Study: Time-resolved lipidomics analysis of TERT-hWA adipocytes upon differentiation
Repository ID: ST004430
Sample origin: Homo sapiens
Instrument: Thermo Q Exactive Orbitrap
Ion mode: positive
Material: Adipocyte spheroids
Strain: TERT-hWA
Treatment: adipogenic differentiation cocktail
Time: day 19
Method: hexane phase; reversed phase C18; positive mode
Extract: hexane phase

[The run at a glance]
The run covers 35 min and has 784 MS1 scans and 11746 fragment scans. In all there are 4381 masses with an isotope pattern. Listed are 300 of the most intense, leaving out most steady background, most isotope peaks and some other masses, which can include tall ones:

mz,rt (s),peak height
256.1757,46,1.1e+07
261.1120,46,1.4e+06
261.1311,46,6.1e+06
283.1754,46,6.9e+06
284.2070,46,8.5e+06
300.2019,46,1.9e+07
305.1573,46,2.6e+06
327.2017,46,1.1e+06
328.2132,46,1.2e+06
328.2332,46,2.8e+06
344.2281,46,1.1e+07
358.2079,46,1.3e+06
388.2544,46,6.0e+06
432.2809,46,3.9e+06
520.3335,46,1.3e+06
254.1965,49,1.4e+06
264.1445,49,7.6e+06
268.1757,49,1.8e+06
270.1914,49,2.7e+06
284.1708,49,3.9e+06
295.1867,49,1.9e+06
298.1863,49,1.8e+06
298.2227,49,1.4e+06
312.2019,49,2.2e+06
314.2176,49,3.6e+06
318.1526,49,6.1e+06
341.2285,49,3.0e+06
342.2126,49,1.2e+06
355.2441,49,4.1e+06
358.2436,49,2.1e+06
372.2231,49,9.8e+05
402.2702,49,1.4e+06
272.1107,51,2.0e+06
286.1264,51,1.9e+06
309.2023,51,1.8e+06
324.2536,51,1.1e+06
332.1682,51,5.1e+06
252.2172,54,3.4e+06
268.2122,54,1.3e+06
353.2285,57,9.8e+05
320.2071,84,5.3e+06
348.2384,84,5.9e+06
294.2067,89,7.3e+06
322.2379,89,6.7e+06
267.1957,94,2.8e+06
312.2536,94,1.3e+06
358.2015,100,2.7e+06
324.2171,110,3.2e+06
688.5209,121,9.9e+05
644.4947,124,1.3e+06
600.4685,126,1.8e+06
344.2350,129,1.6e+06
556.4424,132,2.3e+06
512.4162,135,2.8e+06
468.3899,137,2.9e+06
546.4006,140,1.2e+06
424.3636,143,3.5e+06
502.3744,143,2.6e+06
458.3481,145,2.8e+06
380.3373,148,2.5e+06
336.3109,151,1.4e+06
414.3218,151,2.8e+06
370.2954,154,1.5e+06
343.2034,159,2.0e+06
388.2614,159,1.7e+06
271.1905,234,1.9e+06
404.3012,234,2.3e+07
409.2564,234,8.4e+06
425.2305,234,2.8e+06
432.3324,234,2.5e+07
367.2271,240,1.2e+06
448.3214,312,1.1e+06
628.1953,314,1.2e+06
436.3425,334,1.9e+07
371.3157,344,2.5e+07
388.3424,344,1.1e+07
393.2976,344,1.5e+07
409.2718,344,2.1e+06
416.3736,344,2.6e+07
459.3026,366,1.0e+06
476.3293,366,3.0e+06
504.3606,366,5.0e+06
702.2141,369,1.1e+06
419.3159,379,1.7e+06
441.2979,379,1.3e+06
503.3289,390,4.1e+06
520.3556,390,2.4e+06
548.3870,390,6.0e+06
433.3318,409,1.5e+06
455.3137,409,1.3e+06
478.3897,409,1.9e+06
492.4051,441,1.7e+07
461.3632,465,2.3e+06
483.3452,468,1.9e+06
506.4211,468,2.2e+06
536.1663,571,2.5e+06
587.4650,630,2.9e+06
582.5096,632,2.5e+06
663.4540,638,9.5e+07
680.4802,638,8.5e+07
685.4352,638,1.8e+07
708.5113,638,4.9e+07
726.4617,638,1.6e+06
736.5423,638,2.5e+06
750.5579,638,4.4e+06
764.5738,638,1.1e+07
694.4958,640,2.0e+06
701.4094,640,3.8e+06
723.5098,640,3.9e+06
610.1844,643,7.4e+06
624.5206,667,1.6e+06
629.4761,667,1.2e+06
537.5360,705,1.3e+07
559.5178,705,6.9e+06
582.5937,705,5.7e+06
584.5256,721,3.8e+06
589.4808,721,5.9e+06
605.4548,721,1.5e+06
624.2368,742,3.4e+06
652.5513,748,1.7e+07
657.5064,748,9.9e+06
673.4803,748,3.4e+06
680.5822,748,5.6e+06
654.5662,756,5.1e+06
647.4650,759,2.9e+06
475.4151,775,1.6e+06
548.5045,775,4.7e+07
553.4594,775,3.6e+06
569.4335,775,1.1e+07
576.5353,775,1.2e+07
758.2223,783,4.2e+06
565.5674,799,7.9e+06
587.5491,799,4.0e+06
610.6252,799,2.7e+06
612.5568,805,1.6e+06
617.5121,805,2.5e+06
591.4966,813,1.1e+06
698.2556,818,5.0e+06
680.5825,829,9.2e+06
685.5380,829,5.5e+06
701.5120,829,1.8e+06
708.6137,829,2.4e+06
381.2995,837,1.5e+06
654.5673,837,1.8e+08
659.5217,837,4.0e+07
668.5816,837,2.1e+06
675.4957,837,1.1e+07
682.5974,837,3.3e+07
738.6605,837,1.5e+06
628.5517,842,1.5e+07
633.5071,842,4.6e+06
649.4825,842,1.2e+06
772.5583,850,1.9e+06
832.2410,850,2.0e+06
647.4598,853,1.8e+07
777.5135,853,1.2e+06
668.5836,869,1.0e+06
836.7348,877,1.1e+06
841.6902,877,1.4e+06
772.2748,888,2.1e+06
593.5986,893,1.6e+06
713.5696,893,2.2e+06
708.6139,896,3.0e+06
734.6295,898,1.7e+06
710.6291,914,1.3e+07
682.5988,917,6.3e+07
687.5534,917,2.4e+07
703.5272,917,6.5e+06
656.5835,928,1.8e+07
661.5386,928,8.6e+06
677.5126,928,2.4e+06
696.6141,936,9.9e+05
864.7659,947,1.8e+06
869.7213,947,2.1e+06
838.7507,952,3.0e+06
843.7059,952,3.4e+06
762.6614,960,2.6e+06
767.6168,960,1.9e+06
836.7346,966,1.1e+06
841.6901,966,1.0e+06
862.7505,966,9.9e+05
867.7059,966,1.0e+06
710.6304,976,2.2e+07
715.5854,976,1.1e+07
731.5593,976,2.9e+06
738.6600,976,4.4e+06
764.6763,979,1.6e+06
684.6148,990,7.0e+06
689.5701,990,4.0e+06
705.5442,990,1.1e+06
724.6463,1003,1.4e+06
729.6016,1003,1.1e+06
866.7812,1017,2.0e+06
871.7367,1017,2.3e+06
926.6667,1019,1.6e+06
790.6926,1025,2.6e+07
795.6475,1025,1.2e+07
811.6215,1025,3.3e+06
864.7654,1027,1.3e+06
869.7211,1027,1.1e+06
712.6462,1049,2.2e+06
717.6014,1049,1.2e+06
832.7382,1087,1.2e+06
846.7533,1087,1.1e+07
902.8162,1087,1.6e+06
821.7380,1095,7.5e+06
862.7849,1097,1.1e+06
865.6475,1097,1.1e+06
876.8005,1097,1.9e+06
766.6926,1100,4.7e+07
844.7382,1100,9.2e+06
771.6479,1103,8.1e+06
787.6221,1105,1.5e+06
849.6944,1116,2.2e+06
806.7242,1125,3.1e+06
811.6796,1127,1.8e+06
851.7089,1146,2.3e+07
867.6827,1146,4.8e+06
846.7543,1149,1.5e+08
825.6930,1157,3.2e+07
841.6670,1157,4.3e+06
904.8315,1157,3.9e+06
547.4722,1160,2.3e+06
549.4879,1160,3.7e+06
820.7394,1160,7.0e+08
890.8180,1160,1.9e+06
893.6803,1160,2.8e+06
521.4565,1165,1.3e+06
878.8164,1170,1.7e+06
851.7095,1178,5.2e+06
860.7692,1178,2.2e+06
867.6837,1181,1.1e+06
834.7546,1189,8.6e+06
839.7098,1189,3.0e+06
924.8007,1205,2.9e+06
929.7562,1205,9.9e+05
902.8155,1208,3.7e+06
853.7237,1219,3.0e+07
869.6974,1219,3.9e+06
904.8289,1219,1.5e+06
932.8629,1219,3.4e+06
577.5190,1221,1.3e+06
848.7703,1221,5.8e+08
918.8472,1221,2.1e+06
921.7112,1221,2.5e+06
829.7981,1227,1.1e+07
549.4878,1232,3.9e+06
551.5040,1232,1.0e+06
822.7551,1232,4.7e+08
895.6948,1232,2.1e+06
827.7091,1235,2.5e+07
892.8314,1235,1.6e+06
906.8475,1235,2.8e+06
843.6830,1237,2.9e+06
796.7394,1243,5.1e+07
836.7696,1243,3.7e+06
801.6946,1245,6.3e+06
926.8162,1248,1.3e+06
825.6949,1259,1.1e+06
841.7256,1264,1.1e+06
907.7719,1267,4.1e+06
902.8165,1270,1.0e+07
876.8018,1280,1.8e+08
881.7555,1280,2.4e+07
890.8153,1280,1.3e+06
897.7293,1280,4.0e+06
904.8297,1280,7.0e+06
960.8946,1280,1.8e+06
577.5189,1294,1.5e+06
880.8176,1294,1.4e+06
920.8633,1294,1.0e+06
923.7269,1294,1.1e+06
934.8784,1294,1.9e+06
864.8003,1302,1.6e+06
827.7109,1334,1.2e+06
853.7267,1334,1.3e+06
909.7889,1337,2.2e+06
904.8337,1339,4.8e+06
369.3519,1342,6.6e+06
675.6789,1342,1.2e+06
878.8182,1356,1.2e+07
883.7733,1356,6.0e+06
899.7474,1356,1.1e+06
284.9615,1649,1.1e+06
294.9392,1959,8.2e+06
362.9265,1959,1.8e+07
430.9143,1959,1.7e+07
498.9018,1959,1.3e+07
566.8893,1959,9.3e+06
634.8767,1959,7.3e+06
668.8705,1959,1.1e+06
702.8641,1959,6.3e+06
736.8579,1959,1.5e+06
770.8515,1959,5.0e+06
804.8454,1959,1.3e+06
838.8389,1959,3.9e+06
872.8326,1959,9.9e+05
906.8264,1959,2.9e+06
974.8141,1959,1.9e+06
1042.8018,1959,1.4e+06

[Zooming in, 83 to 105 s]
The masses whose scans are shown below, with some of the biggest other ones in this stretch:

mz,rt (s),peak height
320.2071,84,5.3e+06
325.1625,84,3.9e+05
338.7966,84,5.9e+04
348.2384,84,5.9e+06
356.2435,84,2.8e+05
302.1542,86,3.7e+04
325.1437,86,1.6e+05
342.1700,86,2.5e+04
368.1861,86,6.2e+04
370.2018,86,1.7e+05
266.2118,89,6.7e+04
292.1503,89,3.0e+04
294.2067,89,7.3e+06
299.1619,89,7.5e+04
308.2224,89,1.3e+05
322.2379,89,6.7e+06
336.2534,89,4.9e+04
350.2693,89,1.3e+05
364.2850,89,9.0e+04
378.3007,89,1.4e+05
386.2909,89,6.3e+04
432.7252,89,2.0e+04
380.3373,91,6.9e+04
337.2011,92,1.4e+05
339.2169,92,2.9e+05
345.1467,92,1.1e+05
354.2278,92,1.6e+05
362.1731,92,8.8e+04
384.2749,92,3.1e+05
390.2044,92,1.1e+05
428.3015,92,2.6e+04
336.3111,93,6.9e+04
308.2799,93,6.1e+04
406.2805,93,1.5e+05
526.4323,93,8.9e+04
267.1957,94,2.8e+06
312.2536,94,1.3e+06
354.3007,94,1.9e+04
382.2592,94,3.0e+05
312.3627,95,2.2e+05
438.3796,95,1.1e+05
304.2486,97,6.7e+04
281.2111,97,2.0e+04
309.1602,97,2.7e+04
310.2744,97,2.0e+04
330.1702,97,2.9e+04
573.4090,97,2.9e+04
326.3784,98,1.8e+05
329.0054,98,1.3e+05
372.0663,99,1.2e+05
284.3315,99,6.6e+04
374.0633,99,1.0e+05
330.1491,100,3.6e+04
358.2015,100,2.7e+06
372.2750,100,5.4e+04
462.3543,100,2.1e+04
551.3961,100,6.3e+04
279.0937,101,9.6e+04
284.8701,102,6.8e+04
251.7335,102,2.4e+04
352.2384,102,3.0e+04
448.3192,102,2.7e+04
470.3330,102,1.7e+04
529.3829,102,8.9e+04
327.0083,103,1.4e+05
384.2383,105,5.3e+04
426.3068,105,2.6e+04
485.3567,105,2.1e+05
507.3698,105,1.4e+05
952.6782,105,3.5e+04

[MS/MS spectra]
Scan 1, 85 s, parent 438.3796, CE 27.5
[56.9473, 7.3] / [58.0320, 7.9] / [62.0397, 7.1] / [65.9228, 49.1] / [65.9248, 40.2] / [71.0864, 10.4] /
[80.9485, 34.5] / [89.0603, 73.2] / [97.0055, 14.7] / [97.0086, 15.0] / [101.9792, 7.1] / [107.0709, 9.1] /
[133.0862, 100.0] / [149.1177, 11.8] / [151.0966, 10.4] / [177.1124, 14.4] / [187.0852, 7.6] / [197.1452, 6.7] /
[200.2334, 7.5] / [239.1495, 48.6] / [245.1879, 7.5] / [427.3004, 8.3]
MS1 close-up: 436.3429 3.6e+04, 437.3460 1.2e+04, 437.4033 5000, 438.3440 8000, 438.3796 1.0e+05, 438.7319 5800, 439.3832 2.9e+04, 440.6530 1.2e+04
Likely formula C23H48O6 ([M+NH4]+, ion C23H52NO6+).
Peak formulas, by exact mass:
m/z 239.1495 C10H23O6+
m/z 151.0966 C6H15O4+
m/z 149.1177 C7H17O3+
m/z 107.0709 C4H11O3+
m/z 71.0864 C5H11+
Chance of each structure for C23H48O6 [M+NH4]+:
0.14 2-[2-[2-[2-(2-tridecoxyethoxy)ethoxy]ethoxy]ethoxy]ethanol, CCCCCCCCCCCCCOCCOCCOCCOCCOCCO
0.08 CCCCCCCCCCCC(C)OCCOCCOCCOCCOCCO (in silico)
0.78 something else

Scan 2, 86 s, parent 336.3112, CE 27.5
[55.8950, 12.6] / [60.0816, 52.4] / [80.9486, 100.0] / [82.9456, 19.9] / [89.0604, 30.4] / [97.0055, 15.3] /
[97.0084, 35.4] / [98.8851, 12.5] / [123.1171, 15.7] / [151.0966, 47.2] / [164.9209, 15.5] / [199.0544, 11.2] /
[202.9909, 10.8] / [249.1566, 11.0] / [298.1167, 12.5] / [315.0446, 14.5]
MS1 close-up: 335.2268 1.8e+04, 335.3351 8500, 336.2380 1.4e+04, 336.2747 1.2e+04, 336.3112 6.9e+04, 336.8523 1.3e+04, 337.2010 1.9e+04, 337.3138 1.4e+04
Composition C18H42NO4+; not identified further. This scan alone may not settle the call. Much of the strong signal is not assigned to this ion.

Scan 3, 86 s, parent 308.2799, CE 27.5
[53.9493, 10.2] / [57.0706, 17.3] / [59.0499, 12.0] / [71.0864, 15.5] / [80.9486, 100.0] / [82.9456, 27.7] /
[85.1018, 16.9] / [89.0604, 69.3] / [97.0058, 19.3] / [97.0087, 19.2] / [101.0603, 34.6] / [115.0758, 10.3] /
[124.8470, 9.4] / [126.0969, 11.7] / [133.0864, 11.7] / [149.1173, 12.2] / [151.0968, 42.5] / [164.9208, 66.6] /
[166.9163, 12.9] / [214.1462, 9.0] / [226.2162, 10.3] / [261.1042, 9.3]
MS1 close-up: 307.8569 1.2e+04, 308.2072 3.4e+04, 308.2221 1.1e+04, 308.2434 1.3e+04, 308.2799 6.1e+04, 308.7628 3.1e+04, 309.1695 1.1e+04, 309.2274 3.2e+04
Likely formula C16H34O4 ([M+NH4]+, ion C16H38NO4+). Much of the strong signal is not assigned to this ion. The spectrum may be mixed.

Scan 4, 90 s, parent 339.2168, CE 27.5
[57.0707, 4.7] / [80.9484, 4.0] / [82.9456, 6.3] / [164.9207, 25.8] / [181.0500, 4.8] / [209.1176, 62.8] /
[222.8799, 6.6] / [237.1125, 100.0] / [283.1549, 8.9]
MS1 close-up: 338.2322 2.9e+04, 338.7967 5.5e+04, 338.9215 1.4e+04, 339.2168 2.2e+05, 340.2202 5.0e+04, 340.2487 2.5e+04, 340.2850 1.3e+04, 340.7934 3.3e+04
Ion formula probably C19H31O5+.
Peak formulas, by exact mass:
m/z 283.1549 C15H23O5+ (C4H8 lost)
m/z 237.1125 C13H17O4+
m/z 209.1176 C12H17O3+
m/z 181.0500 C9H9O4+
m/z 57.0707 C4H9+

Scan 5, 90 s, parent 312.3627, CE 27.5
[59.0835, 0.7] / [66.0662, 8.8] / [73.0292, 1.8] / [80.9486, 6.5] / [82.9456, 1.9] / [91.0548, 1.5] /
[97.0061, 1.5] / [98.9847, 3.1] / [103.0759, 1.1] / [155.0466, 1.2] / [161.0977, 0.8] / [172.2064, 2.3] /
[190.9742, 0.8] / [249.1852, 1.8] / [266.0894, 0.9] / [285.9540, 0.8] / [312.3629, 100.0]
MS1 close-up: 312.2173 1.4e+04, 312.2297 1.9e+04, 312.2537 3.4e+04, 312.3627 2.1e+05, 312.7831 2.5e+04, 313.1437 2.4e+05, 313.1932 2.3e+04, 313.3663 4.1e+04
Low-mass fragments fit 172.2064 C11H26N+, 103.0759 C5H11O2+, 91.0548 C7H7+, 73.0292 C3H5O2+. Commonly read as 91.0548 (benzyl or tropylium), though other structures fit. Formula: undetermined. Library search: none.

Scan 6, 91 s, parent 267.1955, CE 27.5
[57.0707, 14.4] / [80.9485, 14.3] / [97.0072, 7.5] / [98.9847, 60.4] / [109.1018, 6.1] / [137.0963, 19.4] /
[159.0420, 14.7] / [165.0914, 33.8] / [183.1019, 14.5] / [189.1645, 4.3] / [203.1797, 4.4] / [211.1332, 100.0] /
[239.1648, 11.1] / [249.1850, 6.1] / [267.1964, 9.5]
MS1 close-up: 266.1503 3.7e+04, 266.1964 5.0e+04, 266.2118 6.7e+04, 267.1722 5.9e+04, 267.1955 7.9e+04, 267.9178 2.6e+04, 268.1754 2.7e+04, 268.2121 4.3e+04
Likely formula C16H26O3 ([M+H]+, ion C16H27O3+). The spectrum may be mixed.
Peak formulas, by exact mass:
m/z 267.1964 C16H27O3+ (precursor)
m/z 249.1850 C16H25O2+ (H2O lost)
m/z 239.1648 C14H23O3+ (C2H4 lost)
m/z 211.1332 C12H19O3+ (C4H8 lost)
m/z 203.1797 C15H23+ (CH2O2 + H2O lost)
m/z 189.1645 C14H21+ (C2H6O3 lost)
m/z 183.1019 C10H15O3+ (C6H12 lost)
m/z 165.0914 C10H13O2+
m/z 137.0963 C9H13O+
m/z 109.1018 C8H13+
m/z 57.0707 C4H9+

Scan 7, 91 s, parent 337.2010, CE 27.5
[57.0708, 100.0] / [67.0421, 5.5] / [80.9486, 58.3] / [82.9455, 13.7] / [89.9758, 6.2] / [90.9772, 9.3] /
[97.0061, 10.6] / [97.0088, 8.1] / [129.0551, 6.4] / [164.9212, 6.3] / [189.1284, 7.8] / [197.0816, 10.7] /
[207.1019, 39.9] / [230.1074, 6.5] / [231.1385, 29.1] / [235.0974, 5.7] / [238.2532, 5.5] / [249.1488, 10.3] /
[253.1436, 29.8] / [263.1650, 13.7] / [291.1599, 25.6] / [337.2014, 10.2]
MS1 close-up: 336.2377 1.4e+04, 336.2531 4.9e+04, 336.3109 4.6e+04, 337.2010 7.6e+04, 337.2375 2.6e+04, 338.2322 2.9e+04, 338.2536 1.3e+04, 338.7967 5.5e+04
Ion formula probably C19H29O5+.
Peak formulas, by exact mass:
m/z 337.2014 C19H29O5+ (precursor)
m/z 291.1599 C17H23O4+ (C2H6O lost)
m/z 263.1650 C16H23O3+ (C3H6O2 lost)
m/z 253.1436 C14H21O4+ (C5H8O lost)
m/z 249.1488 C15H21O3+ (C4H8O2 lost)
m/z 235.0974 C13H15O4+
m/z 231.1385 C15H19O2+
m/z 207.1019 C12H15O3+
m/z 197.0816 C10H13O4+
m/z 189.1284 C13H17O+
m/z 129.0551 C6H9O3+
m/z 57.0708 C4H9+

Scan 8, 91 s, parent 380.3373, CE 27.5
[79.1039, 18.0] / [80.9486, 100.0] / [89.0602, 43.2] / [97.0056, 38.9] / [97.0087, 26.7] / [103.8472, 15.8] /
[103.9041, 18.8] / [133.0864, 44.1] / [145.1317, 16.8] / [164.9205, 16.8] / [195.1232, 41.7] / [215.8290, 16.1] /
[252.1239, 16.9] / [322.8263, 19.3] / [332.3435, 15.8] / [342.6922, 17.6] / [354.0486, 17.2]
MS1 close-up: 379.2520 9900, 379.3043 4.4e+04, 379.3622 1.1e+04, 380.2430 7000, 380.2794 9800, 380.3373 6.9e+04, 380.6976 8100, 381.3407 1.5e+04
Ion formula probably C20H46NO5+. Much of the strong signal is not assigned to this ion.

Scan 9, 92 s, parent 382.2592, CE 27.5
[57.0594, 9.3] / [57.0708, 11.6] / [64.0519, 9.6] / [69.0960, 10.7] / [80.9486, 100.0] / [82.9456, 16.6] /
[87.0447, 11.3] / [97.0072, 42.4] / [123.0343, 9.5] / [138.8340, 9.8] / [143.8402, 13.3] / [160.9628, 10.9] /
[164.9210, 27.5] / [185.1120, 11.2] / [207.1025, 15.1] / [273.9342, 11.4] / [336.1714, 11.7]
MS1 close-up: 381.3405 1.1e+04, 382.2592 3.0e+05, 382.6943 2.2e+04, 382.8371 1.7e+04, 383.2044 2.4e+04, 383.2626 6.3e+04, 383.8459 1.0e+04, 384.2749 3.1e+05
Ion formula probably C21H36NO5+. This scan alone may not settle the call. Much of the strong signal is not assigned to this ion.

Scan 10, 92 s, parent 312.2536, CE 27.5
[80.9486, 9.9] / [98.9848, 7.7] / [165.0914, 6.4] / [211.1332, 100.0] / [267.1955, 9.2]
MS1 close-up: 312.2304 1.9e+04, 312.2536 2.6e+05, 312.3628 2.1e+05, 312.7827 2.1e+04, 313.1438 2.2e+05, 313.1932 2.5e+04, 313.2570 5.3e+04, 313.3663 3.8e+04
Likely formula C18H30O3 ([M+NH4]+, ion C18H34NO3+). The spectrum may be mixed.
Peak formulas, by exact mass:
m/z 211.1332 C12H19O3+
m/z 165.0914 C10H13O2+

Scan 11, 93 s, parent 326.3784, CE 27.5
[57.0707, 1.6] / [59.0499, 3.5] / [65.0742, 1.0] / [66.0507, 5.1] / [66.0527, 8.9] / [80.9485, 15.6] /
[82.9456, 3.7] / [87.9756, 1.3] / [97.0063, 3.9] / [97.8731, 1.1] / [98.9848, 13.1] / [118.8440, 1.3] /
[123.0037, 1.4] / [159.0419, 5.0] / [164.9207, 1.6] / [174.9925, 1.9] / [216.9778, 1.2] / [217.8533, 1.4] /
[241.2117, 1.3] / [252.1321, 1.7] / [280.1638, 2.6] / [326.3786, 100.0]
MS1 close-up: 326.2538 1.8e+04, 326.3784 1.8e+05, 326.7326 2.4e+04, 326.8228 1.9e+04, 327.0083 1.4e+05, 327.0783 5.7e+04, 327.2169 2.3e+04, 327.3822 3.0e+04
Low-mass fragments fit 59.0499 C3H7O+, 57.0707 C4H9+. Formula: undetermined. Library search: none.

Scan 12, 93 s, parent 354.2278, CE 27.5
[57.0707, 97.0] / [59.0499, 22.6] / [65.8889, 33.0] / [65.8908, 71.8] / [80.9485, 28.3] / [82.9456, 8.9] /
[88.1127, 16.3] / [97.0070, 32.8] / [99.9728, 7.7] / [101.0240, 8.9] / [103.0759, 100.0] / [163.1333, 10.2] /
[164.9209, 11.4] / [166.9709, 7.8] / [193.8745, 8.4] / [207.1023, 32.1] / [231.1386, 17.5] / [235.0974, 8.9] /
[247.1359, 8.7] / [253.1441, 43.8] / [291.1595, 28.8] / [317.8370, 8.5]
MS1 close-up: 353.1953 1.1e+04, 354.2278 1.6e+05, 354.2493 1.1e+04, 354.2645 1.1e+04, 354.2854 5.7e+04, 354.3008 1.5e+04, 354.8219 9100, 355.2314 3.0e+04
Ion formula probably C19H32NO5+.
Peak formulas, by exact mass:
m/z 291.1595 C17H23O4+
m/z 253.1441 C14H21O4+
m/z 207.1023 C12H15O3+
m/z 163.1333 C8H19O3+
m/z 103.0759 C5H11O2+
m/z 101.0240 C4H5O3+
m/z 59.0499 C3H7O+
m/z 57.0707 C4H9+

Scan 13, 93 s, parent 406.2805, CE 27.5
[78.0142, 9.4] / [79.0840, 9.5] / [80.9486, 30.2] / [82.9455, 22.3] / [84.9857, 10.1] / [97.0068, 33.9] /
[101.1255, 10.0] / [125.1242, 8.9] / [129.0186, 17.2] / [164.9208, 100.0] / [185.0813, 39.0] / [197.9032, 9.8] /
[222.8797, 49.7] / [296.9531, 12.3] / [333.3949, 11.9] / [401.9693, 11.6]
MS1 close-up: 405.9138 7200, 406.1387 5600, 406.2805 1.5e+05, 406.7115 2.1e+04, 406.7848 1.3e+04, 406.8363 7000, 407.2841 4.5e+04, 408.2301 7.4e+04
Ion formula probably C20H40NO7+. Much of the strong signal is not assigned to this ion.

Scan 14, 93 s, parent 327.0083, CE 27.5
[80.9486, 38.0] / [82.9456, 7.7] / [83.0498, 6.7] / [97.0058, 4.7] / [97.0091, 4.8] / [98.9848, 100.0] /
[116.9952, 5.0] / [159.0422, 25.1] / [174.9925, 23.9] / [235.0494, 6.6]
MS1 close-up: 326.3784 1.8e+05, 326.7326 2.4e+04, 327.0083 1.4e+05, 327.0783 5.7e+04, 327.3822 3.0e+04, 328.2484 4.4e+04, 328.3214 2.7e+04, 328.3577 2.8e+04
Ion formula probably C9H19Cl3O4P+. The spectrum may be mixed.

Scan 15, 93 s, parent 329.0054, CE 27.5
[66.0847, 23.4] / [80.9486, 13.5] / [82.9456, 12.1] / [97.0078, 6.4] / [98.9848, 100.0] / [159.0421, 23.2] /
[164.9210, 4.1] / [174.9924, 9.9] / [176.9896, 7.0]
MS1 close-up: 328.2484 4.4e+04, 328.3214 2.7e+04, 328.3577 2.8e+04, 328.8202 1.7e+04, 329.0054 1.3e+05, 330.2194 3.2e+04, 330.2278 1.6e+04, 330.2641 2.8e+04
Ion formula probably C9H19Cl3O4P+. What was isolated is the M+2 isotope of that ion.

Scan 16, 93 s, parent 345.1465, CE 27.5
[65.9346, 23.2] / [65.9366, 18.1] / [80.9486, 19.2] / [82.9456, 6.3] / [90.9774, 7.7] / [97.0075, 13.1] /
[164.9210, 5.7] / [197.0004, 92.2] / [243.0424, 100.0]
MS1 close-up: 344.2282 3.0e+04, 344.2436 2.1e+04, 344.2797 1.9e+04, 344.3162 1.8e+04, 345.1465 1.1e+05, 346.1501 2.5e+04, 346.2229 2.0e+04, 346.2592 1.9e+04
Composition C18H26KO4+; not identified further. This ion alone may not settle the call. Much of the strong signal is not assigned to this ion.

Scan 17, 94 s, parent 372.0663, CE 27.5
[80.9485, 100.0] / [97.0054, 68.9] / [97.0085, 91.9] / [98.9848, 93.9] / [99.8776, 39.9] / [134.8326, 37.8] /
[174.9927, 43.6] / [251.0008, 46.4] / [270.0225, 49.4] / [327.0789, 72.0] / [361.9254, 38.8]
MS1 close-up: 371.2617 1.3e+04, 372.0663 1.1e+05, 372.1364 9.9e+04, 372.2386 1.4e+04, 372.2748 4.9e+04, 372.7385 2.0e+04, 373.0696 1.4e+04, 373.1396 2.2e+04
Likely inorganic or metal-containing ion. This scan alone may not settle the call. The spectrum may be mixed.

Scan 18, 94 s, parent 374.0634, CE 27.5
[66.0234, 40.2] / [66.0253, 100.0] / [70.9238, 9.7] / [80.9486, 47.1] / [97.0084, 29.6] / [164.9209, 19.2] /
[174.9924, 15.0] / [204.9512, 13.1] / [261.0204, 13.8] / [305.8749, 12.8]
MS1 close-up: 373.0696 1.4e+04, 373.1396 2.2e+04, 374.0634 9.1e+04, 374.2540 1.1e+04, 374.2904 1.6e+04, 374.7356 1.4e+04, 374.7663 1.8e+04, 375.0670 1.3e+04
Likely inorganic or metal-containing ion. This scan alone may not settle the call.

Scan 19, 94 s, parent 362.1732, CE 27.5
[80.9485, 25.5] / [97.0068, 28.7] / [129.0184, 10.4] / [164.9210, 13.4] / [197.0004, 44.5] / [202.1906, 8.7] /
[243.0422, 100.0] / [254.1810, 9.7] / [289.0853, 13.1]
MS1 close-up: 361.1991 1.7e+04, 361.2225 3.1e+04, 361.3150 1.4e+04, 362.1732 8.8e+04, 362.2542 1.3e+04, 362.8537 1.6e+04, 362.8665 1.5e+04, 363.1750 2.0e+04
Ion formula probably C18H29KNO4+. This ion alone may not settle the call. Much of the strong signal is not assigned to this ion.

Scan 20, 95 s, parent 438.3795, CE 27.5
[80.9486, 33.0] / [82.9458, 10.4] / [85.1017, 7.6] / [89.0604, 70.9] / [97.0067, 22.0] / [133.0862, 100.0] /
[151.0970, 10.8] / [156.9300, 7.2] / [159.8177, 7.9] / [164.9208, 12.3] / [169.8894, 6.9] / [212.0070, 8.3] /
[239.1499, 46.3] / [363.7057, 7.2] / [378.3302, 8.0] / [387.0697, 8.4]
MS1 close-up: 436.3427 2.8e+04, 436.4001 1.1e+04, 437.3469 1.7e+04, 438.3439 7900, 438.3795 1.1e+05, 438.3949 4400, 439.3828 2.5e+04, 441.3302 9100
Likely formula C23H48O6 ([M+NH4]+, ion C23H52NO6+). Likely class: Organooxygen compounds.
Peak formulas, by exact mass:
m/z 239.1499 C10H23O6+
m/z 151.0970 C6H15O4+
m/z 85.1017 C6H13+
Chance of each structure for C23H48O6 [M+NH4]+:
0.14 2-[2-[2-[2-(2-tridecoxyethoxy)ethoxy]ethoxy]ethoxy]ethanol, CCCCCCCCCCCCCOCCOCCOCCOCCOCCO
0.08 CCCCCCCCCCCC(C)OCCOCCOCCOCCOCCO (in silico)
0.78 something else

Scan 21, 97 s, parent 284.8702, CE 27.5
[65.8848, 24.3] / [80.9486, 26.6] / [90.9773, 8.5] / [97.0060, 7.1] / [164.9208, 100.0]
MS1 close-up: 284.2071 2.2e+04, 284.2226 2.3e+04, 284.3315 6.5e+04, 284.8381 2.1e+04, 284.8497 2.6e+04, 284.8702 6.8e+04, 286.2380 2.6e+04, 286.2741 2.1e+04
Likely inorganic or metal-containing ion. The spectrum may be mixed.

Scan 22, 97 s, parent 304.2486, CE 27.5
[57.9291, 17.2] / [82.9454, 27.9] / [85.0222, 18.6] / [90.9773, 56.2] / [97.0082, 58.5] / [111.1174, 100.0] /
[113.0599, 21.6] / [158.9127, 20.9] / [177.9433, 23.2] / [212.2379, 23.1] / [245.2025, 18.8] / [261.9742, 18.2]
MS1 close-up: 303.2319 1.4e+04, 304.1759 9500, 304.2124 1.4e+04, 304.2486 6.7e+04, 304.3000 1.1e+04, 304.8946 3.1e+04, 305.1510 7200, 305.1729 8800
Composition C16H34NO4+; not identified further. This scan alone may not settle the call. Much of the strong signal is not assigned to this ion.

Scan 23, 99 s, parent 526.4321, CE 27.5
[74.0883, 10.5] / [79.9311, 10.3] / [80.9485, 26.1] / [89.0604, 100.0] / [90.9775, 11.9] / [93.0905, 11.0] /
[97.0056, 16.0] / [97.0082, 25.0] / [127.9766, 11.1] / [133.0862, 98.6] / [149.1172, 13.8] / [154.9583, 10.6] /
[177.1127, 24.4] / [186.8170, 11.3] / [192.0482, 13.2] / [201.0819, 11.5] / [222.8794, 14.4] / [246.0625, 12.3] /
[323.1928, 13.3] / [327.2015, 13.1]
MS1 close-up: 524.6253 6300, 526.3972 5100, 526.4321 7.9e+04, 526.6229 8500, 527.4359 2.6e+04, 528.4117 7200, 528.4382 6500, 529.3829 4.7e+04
Likely formula C27H56O8 ([M+NH4]+, ion C27H60NO8+). Likely class: Organooxygen compounds.
Peak formulas, by exact mass:
m/z 327.2015 C14H31O8+
m/z 149.1172 C7H17O3+
Chance of each structure for C27H56O8 [M+NH4]+:
0.44 CCCCCCCCCCCCCOCCOCCOCCOCCOCCOCCOCCO
0.08 CC(C)CCCCCCCCCCOCCOCCOCCOCCOCCOCCOCCO
0.48 something else

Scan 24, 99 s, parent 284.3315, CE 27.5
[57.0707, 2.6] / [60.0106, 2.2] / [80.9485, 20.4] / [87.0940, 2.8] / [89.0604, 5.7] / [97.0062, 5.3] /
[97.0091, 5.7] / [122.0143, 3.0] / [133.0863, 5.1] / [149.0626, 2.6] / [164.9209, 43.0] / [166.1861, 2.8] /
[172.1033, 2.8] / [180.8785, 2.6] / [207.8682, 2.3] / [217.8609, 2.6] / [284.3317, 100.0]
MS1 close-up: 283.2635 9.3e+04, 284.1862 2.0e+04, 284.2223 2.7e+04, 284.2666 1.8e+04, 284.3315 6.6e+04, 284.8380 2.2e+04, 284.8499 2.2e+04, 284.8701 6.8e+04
Low-mass fragments fit 57.0707 C4H9+. Formula: undetermined. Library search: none. The spectrum may be mixed.

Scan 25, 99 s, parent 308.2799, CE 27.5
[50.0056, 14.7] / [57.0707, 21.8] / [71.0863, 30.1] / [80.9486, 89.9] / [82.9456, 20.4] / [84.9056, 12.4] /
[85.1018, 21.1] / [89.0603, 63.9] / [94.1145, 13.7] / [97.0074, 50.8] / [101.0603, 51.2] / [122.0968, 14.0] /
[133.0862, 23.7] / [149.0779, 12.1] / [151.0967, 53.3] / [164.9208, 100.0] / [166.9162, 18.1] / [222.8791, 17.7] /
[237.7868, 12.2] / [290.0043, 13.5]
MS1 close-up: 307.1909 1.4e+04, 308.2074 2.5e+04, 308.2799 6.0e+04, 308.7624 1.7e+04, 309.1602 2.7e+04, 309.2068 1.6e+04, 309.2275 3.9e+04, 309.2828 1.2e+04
Likely formula C16H34O4 ([M+NH4]+, ion C16H38NO4+). Much of the strong signal is not assigned to this ion. The spectrum may be mixed.

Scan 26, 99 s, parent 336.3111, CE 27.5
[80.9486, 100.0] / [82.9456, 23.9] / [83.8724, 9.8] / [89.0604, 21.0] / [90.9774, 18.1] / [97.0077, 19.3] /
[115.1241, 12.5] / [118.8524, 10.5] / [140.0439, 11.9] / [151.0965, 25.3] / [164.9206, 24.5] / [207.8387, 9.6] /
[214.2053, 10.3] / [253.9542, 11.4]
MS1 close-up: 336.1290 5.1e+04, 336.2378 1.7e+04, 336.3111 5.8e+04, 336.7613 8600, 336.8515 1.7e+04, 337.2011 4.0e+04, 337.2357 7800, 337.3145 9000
Ion formula probably C18H42NO4+. This scan alone may not settle the call. Much of the strong signal is not assigned to this ion. The spectrum may be mixed.

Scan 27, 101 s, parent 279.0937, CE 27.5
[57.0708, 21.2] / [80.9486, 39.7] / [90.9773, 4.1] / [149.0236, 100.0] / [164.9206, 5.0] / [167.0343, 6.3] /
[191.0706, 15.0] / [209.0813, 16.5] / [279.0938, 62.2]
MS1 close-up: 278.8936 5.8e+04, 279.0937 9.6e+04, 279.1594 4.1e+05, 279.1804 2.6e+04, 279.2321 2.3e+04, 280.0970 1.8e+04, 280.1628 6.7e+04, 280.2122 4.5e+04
Ion formula probably C18H16OP+. Much of the strong signal is not assigned to this ion. The spectrum may be mixed.

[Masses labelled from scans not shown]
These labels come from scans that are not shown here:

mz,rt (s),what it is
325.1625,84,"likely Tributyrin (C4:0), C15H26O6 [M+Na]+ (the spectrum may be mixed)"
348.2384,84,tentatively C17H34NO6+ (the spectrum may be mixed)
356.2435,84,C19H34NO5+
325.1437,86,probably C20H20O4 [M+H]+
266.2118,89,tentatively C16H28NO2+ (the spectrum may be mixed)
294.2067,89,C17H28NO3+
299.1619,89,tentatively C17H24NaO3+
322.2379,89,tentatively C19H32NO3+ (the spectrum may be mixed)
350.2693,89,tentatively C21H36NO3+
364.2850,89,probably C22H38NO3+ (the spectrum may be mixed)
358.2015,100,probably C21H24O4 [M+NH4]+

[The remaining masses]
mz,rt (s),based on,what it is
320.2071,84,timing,probably [M+NH4]+ of the molecule that gives 325.1625 (likely Tributyrin (C4:0))
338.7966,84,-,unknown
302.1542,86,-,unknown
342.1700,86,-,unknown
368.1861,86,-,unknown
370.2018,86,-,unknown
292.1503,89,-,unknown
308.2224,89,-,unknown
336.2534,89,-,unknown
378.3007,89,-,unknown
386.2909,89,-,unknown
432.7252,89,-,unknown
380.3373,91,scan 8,tentatively C20H46NO5+ (the spectrum may be mixed)
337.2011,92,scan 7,tentatively C19H29O5+
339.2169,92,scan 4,tentatively C19H31O5+
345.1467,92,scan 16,probably C18H26KO4+ (the spectrum may be mixed)
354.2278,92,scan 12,tentatively C19H32NO5+
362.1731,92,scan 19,tentatively C18H29KNO4+ (the spectrum may be mixed)
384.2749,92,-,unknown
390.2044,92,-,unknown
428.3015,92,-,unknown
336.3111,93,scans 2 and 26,probably C18H42NO4+ (the spectrum may be mixed)
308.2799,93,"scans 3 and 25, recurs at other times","probably C16H34O4 [M+NH4]+ (the spectrum may be mixed) (perhaps background, or a peak's tail)"
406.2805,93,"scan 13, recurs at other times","tentatively C20H40NO7+ (the spectrum may be mixed) (perhaps background, or a peak's tail)"
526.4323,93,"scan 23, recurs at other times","probably C27H56O8 [M+NH4]+ (perhaps background, or a peak's tail)"
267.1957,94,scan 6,probably C16H26O3 [M+H]+ (the spectrum may be mixed)
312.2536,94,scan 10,probably C18H30O3 [M+NH4]+ (the spectrum may be mixed)
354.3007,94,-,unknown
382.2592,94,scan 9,tentatively C21H36NO5+ (the spectrum may be mixed)
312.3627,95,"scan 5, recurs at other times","unknown (perhaps background, or a peak's tail)"
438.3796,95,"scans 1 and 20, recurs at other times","probably C23H48O6 [M+NH4]+ (perhaps background, or a peak's tail)"
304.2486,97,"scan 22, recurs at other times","probably C16H34NO4+ (the spectrum may be mixed) (perhaps background, or a peak's tail)"
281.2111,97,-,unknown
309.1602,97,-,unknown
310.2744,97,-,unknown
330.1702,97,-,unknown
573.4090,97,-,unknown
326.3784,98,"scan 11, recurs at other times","unknown (perhaps background, or a peak's tail)"
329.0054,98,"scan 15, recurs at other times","perhaps an isotope peak of C9H19Cl3O4P+ (perhaps background, or a peak's tail)"
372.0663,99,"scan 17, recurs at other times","probably an inorganic or metal-containing ion (perhaps background, or a peak's tail)"
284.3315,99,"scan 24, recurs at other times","unknown (perhaps background, or a peak's tail)"
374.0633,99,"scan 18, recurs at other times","probably an inorganic or metal-containing ion (perhaps background, or a peak's tail)"
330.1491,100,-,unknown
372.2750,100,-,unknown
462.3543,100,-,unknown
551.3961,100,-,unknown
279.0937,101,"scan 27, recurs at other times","tentatively C18H16OP+ (the spectrum may be mixed) (perhaps background, or a peak's tail)"
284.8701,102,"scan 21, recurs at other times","probably an inorganic or metal-containing ion (perhaps background, or a peak's tail)"
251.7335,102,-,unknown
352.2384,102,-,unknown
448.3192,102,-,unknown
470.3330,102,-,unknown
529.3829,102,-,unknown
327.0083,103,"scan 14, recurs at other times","tentatively C9H19Cl3O4P+ (the spectrum may be mixed) (perhaps background, or a peak's tail)"
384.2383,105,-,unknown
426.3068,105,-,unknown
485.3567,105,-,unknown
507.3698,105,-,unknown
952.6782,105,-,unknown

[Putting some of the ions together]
- At 84 s, 2 masses probably come from one molecule, likely Tributyrin (C4:0) (C15H26O6): 325.1625 [M+Na]+ and 320.2071 [M+NH4]+.